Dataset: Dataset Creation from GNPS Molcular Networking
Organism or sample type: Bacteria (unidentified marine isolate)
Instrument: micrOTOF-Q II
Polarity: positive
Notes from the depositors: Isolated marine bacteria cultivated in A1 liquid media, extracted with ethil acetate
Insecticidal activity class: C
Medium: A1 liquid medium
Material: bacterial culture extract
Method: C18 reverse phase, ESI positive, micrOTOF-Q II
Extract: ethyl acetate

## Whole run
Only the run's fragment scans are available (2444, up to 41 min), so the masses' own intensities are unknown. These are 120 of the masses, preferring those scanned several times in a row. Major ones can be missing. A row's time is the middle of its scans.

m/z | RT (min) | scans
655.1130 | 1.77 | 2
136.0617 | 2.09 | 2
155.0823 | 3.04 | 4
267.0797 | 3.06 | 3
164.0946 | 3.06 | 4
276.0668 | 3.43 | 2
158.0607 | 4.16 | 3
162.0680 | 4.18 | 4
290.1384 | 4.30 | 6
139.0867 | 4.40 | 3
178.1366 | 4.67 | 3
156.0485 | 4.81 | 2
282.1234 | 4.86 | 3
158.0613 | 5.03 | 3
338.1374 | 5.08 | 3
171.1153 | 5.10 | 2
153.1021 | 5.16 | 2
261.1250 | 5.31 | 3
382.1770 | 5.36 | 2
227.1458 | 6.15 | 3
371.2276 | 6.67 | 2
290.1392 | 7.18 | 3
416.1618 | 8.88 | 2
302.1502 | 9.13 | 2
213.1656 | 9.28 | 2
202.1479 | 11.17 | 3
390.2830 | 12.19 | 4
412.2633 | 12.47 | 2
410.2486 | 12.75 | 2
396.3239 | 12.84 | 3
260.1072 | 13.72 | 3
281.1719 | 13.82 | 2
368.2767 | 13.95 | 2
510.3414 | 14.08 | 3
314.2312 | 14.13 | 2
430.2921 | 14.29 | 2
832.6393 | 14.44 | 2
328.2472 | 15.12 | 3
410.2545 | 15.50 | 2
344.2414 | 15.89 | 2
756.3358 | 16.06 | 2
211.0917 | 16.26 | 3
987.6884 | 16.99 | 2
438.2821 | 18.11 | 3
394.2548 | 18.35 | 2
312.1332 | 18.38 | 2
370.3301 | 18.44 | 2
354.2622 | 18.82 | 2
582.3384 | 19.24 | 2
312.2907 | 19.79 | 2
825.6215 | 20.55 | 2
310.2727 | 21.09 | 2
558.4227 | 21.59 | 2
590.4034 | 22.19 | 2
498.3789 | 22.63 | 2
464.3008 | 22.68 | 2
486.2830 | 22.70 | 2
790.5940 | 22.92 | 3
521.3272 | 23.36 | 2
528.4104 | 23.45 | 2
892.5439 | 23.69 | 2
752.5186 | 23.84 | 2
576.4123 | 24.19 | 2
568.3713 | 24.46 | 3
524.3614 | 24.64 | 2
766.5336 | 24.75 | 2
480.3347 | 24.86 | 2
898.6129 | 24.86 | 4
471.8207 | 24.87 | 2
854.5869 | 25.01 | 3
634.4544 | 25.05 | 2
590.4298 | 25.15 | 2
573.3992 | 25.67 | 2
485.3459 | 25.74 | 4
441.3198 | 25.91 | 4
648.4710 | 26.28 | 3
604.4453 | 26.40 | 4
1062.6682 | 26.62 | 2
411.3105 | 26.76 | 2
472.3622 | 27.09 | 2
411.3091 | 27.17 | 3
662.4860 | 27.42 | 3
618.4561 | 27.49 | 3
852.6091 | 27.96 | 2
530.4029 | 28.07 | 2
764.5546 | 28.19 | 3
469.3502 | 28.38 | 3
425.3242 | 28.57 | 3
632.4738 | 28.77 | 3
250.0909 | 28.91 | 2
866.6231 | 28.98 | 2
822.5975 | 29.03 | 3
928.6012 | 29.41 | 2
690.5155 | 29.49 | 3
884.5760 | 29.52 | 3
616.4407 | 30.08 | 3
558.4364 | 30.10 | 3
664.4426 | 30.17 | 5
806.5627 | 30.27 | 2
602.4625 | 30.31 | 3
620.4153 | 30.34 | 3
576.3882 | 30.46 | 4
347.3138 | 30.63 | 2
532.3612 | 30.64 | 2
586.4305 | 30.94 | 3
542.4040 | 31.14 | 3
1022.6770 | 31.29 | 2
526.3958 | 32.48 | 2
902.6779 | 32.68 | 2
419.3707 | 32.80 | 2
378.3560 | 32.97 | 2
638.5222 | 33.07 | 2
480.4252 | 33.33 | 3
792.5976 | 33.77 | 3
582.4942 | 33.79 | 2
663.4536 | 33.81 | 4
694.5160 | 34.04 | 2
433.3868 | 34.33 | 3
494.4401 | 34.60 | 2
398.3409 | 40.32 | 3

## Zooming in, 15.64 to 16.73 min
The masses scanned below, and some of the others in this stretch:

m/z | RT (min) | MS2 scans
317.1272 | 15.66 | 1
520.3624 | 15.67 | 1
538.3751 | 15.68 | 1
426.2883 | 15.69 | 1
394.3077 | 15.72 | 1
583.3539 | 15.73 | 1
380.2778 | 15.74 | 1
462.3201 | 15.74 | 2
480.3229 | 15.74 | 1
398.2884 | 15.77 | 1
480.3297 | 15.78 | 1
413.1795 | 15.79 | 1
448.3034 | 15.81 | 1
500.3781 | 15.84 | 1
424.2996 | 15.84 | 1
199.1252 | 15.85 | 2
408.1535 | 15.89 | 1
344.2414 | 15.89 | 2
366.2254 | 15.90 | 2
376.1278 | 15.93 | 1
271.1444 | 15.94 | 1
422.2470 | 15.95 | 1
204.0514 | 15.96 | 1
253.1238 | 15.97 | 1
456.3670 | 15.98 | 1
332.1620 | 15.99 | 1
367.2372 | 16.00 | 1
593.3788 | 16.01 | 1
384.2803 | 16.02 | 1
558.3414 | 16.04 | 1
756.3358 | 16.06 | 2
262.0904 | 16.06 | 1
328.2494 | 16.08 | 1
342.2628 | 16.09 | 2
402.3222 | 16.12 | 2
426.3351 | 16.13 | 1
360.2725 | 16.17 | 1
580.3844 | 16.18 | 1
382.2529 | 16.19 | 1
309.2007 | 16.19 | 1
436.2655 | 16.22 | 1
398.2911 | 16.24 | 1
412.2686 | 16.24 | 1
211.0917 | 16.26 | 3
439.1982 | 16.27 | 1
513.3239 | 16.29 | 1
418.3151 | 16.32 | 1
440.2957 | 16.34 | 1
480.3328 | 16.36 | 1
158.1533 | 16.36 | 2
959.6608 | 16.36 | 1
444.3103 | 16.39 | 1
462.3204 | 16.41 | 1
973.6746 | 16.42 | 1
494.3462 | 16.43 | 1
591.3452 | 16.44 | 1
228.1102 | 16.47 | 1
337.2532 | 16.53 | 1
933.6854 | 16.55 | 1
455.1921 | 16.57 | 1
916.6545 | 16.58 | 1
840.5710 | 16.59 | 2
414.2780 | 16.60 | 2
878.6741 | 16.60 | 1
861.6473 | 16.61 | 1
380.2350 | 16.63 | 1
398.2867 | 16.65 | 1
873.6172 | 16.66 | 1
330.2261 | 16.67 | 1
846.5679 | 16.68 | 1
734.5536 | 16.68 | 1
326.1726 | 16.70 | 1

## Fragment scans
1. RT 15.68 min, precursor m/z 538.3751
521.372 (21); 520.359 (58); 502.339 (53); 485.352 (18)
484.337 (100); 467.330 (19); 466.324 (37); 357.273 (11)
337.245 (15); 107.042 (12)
Tentative composition C30H52NO7+. Confidence 0.63.
Fragment ions:
- m/z 520.359 C30H50NO6+
- m/z 484.337 C30H46NO4+
- m/z 467.330 C27H47O6+
- m/z 466.324 C30H44NO3+

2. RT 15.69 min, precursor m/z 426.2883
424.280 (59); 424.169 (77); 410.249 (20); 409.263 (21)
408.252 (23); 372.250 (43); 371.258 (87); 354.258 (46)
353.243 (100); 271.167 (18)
Losses from the precursor: NH3 to 409.263. No formula scored well. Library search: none.

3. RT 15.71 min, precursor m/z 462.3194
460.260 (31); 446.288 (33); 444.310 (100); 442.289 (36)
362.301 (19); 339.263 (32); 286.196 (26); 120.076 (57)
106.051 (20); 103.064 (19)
Tentative composition C27H44NO5+. A better scan would help confirm this. Confidence 0.86.
Fragment ions:
- m/z 446.288 C26H40NO5+
- m/z 444.310 C27H42NO4+
- m/z 362.301 C23H40NO2+
- m/z 339.263 C24H35O+
- m/z 106.051 C3H8NO3+

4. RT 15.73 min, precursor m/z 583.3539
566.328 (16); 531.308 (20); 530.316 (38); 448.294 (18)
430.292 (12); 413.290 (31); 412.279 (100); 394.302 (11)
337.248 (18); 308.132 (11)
Losses from the precursor: NH3 to 566.328. Candidate ion formulas, none certain: C37H47N2O4+, score 0.17. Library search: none.

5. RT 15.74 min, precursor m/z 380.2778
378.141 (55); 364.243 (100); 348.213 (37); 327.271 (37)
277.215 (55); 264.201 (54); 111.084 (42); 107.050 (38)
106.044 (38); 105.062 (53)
Tentative composition C22H38NO4+. Another ion of the same compound would help confirm this. Some main peaks are unassigned, so the spectrum may be mixed.

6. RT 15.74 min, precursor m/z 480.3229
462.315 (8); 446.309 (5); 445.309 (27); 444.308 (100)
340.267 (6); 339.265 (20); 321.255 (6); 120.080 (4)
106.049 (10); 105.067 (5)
Tentative composition C27H44NO6+. The selected precursor is its M+2 isotope peak.

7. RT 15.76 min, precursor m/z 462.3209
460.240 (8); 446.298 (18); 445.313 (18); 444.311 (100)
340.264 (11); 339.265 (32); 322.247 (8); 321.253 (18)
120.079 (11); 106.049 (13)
Tentative composition C27H44NO5+. Confidence 0.89. Likely class: Steroids and steroid derivatives.
Fragment ions:
- m/z 444.311 C27H42NO4+
- m/z 340.264 C23H34NO+
- m/z 339.265 C24H35O+
- m/z 321.253 C24H33+
- m/z 120.079 C8H10N+
- m/z 106.049 C3H8NO3+

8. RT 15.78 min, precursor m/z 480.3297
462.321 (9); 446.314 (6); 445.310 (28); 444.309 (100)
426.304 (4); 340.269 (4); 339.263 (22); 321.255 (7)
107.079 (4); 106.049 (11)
[M+H]+ of C27H45NO6; probably Ser-DCA, CC(CCC(=O)NC(CO)C(=O)O)C1CCC2C3CCC4CC(O)CCC4(C)C3CC(O)C12C or a near isomer. Confidence 0.81. Likely class: Steroids and steroid derivatives.
Fragment ions:
- m/z 462.321 C27H44NO5+
- m/z 444.309 C27H42NO4+
- m/z 339.263 C24H35O+
- m/z 321.255 C24H33+
- m/z 106.049 C3H8NO3+

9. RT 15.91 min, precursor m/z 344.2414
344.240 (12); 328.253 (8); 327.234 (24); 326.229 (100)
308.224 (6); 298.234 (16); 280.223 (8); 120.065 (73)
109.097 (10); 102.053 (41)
Losses from the precursor: H2O to 326.229, CH2O2 to 298.234. Candidate ion formulas, none certain: C18H34NO5+, score 0.89. If right, neutral C18H33NO5, [M+H]+. Assuming C18H34NO5+: assigned product ions: 326.229 C18H32NO4+, 308.224 C18H30NO3+, 298.234 C17H32NO3+, 280.223 C17H30NO2+, 120.065 C4H10NO3+, 102.053 C4H8NO2+. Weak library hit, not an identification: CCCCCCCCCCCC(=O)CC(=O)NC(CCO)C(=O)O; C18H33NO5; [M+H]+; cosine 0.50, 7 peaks. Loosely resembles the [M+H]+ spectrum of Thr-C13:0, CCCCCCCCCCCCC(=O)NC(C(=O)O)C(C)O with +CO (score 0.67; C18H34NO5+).

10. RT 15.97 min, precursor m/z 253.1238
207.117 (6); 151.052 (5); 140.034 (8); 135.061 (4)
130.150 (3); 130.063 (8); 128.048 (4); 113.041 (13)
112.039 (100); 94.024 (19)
Candidate ion formulas, none certain: C9H21N2O4S+, score 0.17. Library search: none.

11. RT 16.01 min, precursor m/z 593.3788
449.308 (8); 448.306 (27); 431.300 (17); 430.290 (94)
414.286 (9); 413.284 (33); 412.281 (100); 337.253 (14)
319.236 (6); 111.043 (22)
C32H53N2O8+; most likely C32H49NO8 as [M+NH4]+. No structure assigned. Confidence 0.71.
Fragment ions:
- m/z 448.306 C26H42NO5+
- m/z 412.281 C26H38NO3+
- m/z 319.236 C19H31N2O2+
- m/z 111.043 C6H7O2+

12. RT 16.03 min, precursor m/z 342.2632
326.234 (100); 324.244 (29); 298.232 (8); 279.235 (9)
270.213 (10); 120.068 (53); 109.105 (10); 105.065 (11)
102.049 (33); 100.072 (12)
No formula scored well. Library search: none.

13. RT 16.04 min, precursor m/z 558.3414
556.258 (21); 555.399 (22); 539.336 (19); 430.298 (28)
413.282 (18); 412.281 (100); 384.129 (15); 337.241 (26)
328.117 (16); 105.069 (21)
Tentative composition C32H48NO7+. Confidence 0.69.
Fragment ions:
- m/z 430.298 C26H40NO4+
- m/z 412.281 C26H38NO3+
- m/z 328.117 C18H18NO5+
- m/z 105.069 C8H9+

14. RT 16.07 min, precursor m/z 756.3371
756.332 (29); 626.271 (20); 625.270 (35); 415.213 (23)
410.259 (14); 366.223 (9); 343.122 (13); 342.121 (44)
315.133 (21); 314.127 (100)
Candidate ion formulas, none certain: C43H50NO11+, score 0.12. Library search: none.

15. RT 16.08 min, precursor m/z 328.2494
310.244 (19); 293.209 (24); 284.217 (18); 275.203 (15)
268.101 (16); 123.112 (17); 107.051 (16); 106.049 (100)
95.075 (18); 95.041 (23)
Tentative composition C18H34NO4+. Confidence 0.60.
Fragment ions:
- m/z 293.209 C18H29O3+
- m/z 275.203 C18H27O2+
- m/z 106.049 C3H8NO3+

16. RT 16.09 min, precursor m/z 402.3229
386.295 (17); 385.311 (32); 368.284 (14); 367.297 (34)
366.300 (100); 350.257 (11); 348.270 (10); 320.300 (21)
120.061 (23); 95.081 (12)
Tentative composition C22H44NO5+. Some main peaks are unassigned, so the spectrum may be mixed.

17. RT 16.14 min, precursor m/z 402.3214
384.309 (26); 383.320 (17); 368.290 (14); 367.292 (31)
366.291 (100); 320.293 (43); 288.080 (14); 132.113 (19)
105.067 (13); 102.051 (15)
Tentative composition C22H44NO5+. Some main peaks are unassigned, so the spectrum may be mixed.

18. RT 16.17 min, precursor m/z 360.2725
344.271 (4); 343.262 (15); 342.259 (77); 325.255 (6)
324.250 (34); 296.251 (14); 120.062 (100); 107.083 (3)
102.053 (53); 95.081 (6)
Losses from the precursor: H2O to 342.259, 2 H2O to 324.250. By mass alone: 102.053 C4H8NO2+. No formula scored well. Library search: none.

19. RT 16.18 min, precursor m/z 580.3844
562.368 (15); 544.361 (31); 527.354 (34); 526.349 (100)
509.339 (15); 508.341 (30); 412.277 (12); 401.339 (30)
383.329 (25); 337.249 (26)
Tentative composition C32H54NO8+. Confidence 0.62.
Fragment ions:
- m/z 562.368 C32H52NO7+
- m/z 544.361 C32H50NO6+
- m/z 526.349 C32H48NO5+
- m/z 508.341 C32H46NO4+
- m/z 401.339 C27H45O2+
- m/z 383.329 C27H43O+

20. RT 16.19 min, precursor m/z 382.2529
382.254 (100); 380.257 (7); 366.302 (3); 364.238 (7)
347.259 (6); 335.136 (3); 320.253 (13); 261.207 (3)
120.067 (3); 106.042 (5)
Tentative composition C19H37NNaO5+. Another ion of the same compound would help confirm this.

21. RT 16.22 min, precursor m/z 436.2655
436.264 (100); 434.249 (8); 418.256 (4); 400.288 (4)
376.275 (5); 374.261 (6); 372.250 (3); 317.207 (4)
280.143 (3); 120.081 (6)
Losses from the precursor: H2O to 418.256, HCl to 400.288, CH2O2 + H2O to 372.250. No formula scored well. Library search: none.

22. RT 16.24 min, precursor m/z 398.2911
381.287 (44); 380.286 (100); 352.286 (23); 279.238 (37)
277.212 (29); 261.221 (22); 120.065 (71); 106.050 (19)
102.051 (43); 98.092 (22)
Tentative composition C22H40NO5+.

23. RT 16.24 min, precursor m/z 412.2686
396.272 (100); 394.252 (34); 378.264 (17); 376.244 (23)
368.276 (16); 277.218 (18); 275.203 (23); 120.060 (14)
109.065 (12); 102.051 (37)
Tentative composition C22H38NO6+.

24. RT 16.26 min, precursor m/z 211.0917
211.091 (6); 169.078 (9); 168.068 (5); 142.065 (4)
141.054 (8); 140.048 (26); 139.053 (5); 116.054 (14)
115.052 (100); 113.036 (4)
Candidate ion formulas, none certain: C10H15N2OS+, score 0.53. If right, neutral C10H14N2OS, [M+H]+. Assuming C10H15N2OS+: peaks explained: 169.078 C8H13N2S+, 115.052 C9H7+. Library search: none.

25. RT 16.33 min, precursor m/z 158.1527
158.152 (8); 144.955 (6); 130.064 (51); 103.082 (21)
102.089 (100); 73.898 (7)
Tentative composition C9H20NO+. A better scan would help confirm this. Confidence 0.70.
Fragment ions:
- m/z 158.152 precursor
- m/z 102.089 C5H12NO+

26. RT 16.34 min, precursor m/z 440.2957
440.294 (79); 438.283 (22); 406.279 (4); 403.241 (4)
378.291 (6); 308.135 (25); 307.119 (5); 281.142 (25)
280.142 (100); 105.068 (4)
The ion is C22H43NNaO6+. Another ion of the same compound would help confirm this. Some main peaks are unassigned, so the spectrum may be mixed.

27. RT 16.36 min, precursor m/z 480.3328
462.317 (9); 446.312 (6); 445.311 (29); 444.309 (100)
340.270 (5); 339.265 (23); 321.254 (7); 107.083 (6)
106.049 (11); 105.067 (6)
[M+H]+ of C27H45NO6; probably Ser-DCA, CC(CCC(=O)NC(CO)C(=O)O)C1CCC2C3CCC4CC(O)CCC4(C)C3CC(O)C12C or a near isomer. Confidence 0.81. Likely class: Steroids and steroid derivatives.
Fragment ions:
- m/z 462.317 C27H44NO5+
- m/z 444.309 C27H42NO4+
- m/z 339.265 C24H35O+
- m/z 321.254 C24H33+
- m/z 107.083 C8H11+
- m/z 106.049 C3H8NO3+

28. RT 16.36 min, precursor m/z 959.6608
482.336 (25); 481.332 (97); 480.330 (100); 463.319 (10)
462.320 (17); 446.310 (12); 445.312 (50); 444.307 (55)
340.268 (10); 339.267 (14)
Elutes with scan 27, and together they fit one molecule, C27H45NO6, as [M+H]+ there and [2M+H]+ here. That would make the ion C54H91N2O12+.
Fragment ions:
- m/z 480.330 C27H46NO6+
- m/z 462.320 C27H44NO5+
- m/z 444.307 C27H42NO4+
- m/z 339.267 C24H35O+

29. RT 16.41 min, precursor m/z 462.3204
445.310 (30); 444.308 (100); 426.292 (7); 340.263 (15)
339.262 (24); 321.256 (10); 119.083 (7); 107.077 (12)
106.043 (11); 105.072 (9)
Appears at about the same time as scan 27, and the two masses fit one molecule, C27H45NO6, as [M+H]+ there and [M+H-H2O]+ here. That would make the ion C27H44NO5+.
Fragment ions:
- m/z 444.308 C27H42NO4+
- m/z 340.263 C23H34NO+
- m/z 321.256 C24H33+
- m/z 119.083 C9H11+

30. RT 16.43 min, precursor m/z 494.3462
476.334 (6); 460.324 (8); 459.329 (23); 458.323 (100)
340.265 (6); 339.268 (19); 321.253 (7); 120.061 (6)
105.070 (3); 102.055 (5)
Tentatively Thr-DCA, CC(O)C(NC(=O)CCC(C)C1CCC2C3CCC4CC(O)CCC4(C)C3CC(O)C12C)C(=O)O or a related isomer (C28H47NO6, [M+H]+). Confidence 0.69. Likely class: Steroids and steroid derivatives.
Fragment ions:
- m/z 476.334 C28H46NO5+
- m/z 458.323 C28H44NO4+
- m/z 102.055 C4H8NO2+

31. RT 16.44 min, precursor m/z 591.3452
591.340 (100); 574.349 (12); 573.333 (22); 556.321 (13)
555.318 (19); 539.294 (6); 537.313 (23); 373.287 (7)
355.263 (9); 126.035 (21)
Losses from the precursor: H2O to 573.333, 2 H2O to 555.318, 3 H2O to 537.313. No formula scored well. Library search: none.

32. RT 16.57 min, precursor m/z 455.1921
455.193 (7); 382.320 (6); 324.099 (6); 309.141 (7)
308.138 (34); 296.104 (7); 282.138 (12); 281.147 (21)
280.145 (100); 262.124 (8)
Candidate ion formulas, none certain: C23H27N4O6+, score 0.14. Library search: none.

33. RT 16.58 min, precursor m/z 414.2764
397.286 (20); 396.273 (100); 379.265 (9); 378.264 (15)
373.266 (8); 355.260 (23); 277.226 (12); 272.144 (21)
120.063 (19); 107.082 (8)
By mass alone: 120.063 C4H10NO3+. No formula scored well. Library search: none.

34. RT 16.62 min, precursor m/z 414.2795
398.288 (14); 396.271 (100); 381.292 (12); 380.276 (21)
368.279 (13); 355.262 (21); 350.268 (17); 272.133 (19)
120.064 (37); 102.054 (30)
By mass alone: 120.064 C4H10NO3+, 102.054 C4H8NO2+. Candidate ion formulas, none certain: C20H41NNaO6+, score 0.17. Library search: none.

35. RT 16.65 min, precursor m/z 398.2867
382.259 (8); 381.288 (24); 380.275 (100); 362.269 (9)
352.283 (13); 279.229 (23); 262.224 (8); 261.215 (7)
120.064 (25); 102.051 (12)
C22H40NO5+; most likely C22H39NO5 as [M+H]+. No structure assigned. Confidence 0.91.
Fragment ions:
- m/z 382.259 C21H36NO5+
- m/z 380.275 C22H38NO4+
- m/z 362.269 C22H36NO3+
- m/z 352.283 C21H38NO3+
- m/z 279.229 C18H31O2+
- m/z 120.064 C4H10NO3+

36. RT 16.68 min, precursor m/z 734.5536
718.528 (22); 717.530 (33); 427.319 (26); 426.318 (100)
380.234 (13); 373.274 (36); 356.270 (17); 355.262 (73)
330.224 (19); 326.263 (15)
Candidate ion formulas, none certain: C41H77NNaO8+, score 0.17. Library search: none.

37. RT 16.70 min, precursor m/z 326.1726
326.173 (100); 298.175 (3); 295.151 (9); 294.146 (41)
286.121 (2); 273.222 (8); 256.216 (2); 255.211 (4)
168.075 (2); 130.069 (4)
Tentative composition C18H25NNaO3+. Confidence 0.58.
Fragment ions:
- m/z 326.173 precursor
- m/z 298.175 C17H25NNaO2+
- m/z 294.146 C17H21NNaO2+

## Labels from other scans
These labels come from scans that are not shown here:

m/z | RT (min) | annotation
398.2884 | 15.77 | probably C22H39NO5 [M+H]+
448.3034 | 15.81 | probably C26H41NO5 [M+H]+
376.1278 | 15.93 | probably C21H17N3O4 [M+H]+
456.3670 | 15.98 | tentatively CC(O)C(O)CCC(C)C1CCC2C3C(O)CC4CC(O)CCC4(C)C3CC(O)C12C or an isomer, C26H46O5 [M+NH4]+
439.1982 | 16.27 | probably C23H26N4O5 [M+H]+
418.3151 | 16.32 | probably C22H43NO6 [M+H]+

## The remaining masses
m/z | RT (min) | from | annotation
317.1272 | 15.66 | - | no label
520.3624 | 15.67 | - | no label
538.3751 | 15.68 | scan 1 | tentatively C30H52NO7+
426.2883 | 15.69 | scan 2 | no label
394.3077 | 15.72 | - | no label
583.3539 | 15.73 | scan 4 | no label
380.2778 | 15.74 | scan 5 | tentatively C22H38NO4+ (the spectrum may be mixed)
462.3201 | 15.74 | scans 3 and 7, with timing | probably [M+H-H2O]+ of the molecule that gives 480.3297 (likely Ser-DCA or an isomer)
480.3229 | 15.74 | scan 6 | perhaps an isotope peak of C27H44NO6+
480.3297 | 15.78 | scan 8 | likely Ser-DCA or an isomer, C27H45NO6 [M+H]+
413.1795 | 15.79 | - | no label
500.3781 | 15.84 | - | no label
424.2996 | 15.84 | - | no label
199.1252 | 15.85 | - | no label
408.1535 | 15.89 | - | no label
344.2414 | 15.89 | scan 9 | no label
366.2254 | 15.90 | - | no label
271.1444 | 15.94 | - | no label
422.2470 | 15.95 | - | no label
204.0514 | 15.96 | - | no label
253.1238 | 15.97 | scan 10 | no label
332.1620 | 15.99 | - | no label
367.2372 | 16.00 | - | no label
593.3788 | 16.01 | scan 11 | probably C32H49NO8 [M+NH4]+
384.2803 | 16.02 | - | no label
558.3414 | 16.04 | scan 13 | tentatively C32H48NO7+
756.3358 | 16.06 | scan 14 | no label
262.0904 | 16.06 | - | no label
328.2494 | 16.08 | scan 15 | tentatively C18H34NO4+
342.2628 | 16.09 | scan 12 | no label
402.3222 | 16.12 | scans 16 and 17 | tentatively C22H44NO5+ (the spectrum may be mixed)
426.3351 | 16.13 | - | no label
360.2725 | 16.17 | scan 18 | no label
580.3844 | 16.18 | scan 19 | tentatively C32H54NO8+
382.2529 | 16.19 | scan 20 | tentatively C19H37NNaO5+
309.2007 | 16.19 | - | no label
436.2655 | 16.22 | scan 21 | no label
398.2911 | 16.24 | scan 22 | tentatively C22H40NO5+
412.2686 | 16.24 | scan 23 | tentatively C22H38NO6+
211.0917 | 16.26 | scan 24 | no label
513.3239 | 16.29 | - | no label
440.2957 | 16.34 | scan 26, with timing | probably [M+Na]+ of the molecule that gives 418.3151 (C22H43NO6)
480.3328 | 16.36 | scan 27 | likely Ser-DCA or an isomer, C27H45NO6 [M+H]+
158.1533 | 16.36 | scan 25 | tentatively C9H20NO+
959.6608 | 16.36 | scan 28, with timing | probably [2M+H]+ of the molecule that gives 480.3328 (likely Ser-DCA or an isomer)
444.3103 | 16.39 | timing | probably [M+H-2H2O]+ of the molecule that gives 480.3328 (likely Ser-DCA or an isomer)
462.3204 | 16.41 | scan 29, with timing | probably [M+H-H2O]+ of the molecule that gives 480.3328 (likely Ser-DCA or an isomer)
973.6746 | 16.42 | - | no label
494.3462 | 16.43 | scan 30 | tentatively Thr-DCA or an isomer, C28H47NO6 [M+H]+
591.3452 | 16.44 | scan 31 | no label
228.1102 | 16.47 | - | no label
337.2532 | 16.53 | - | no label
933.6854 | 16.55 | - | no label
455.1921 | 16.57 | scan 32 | no label
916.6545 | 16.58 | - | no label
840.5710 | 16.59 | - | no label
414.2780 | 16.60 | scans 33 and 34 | no label
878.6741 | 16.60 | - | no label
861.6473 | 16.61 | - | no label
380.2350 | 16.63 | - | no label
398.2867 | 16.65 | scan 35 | probably C22H39NO5 [M+H]+
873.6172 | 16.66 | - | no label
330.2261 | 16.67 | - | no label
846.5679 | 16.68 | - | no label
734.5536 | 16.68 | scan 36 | no label
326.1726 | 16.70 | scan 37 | tentatively C18H25NNaO3+

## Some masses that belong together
- At 15.78 min, 2 masses probably come from one molecule, likely Ser-DCA or an isomer (C27H45NO6): 480.3297 [M+H]+ and 462.3201 [M+H-H2O]+.
- At 16.32 min, 2 masses probably come from one molecule, C22H43NO6: 418.3151 [M+H]+ and 440.2957 [M+Na]+.
- At 16.36 min, 4 masses probably come from one molecule, likely Ser-DCA or an isomer (C27H45NO6): 480.3328 [M+H]+, 462.3204 [M+H-H2O]+, 444.3103 [M+H-2H2O]+ and 959.6608 [2M+H]+.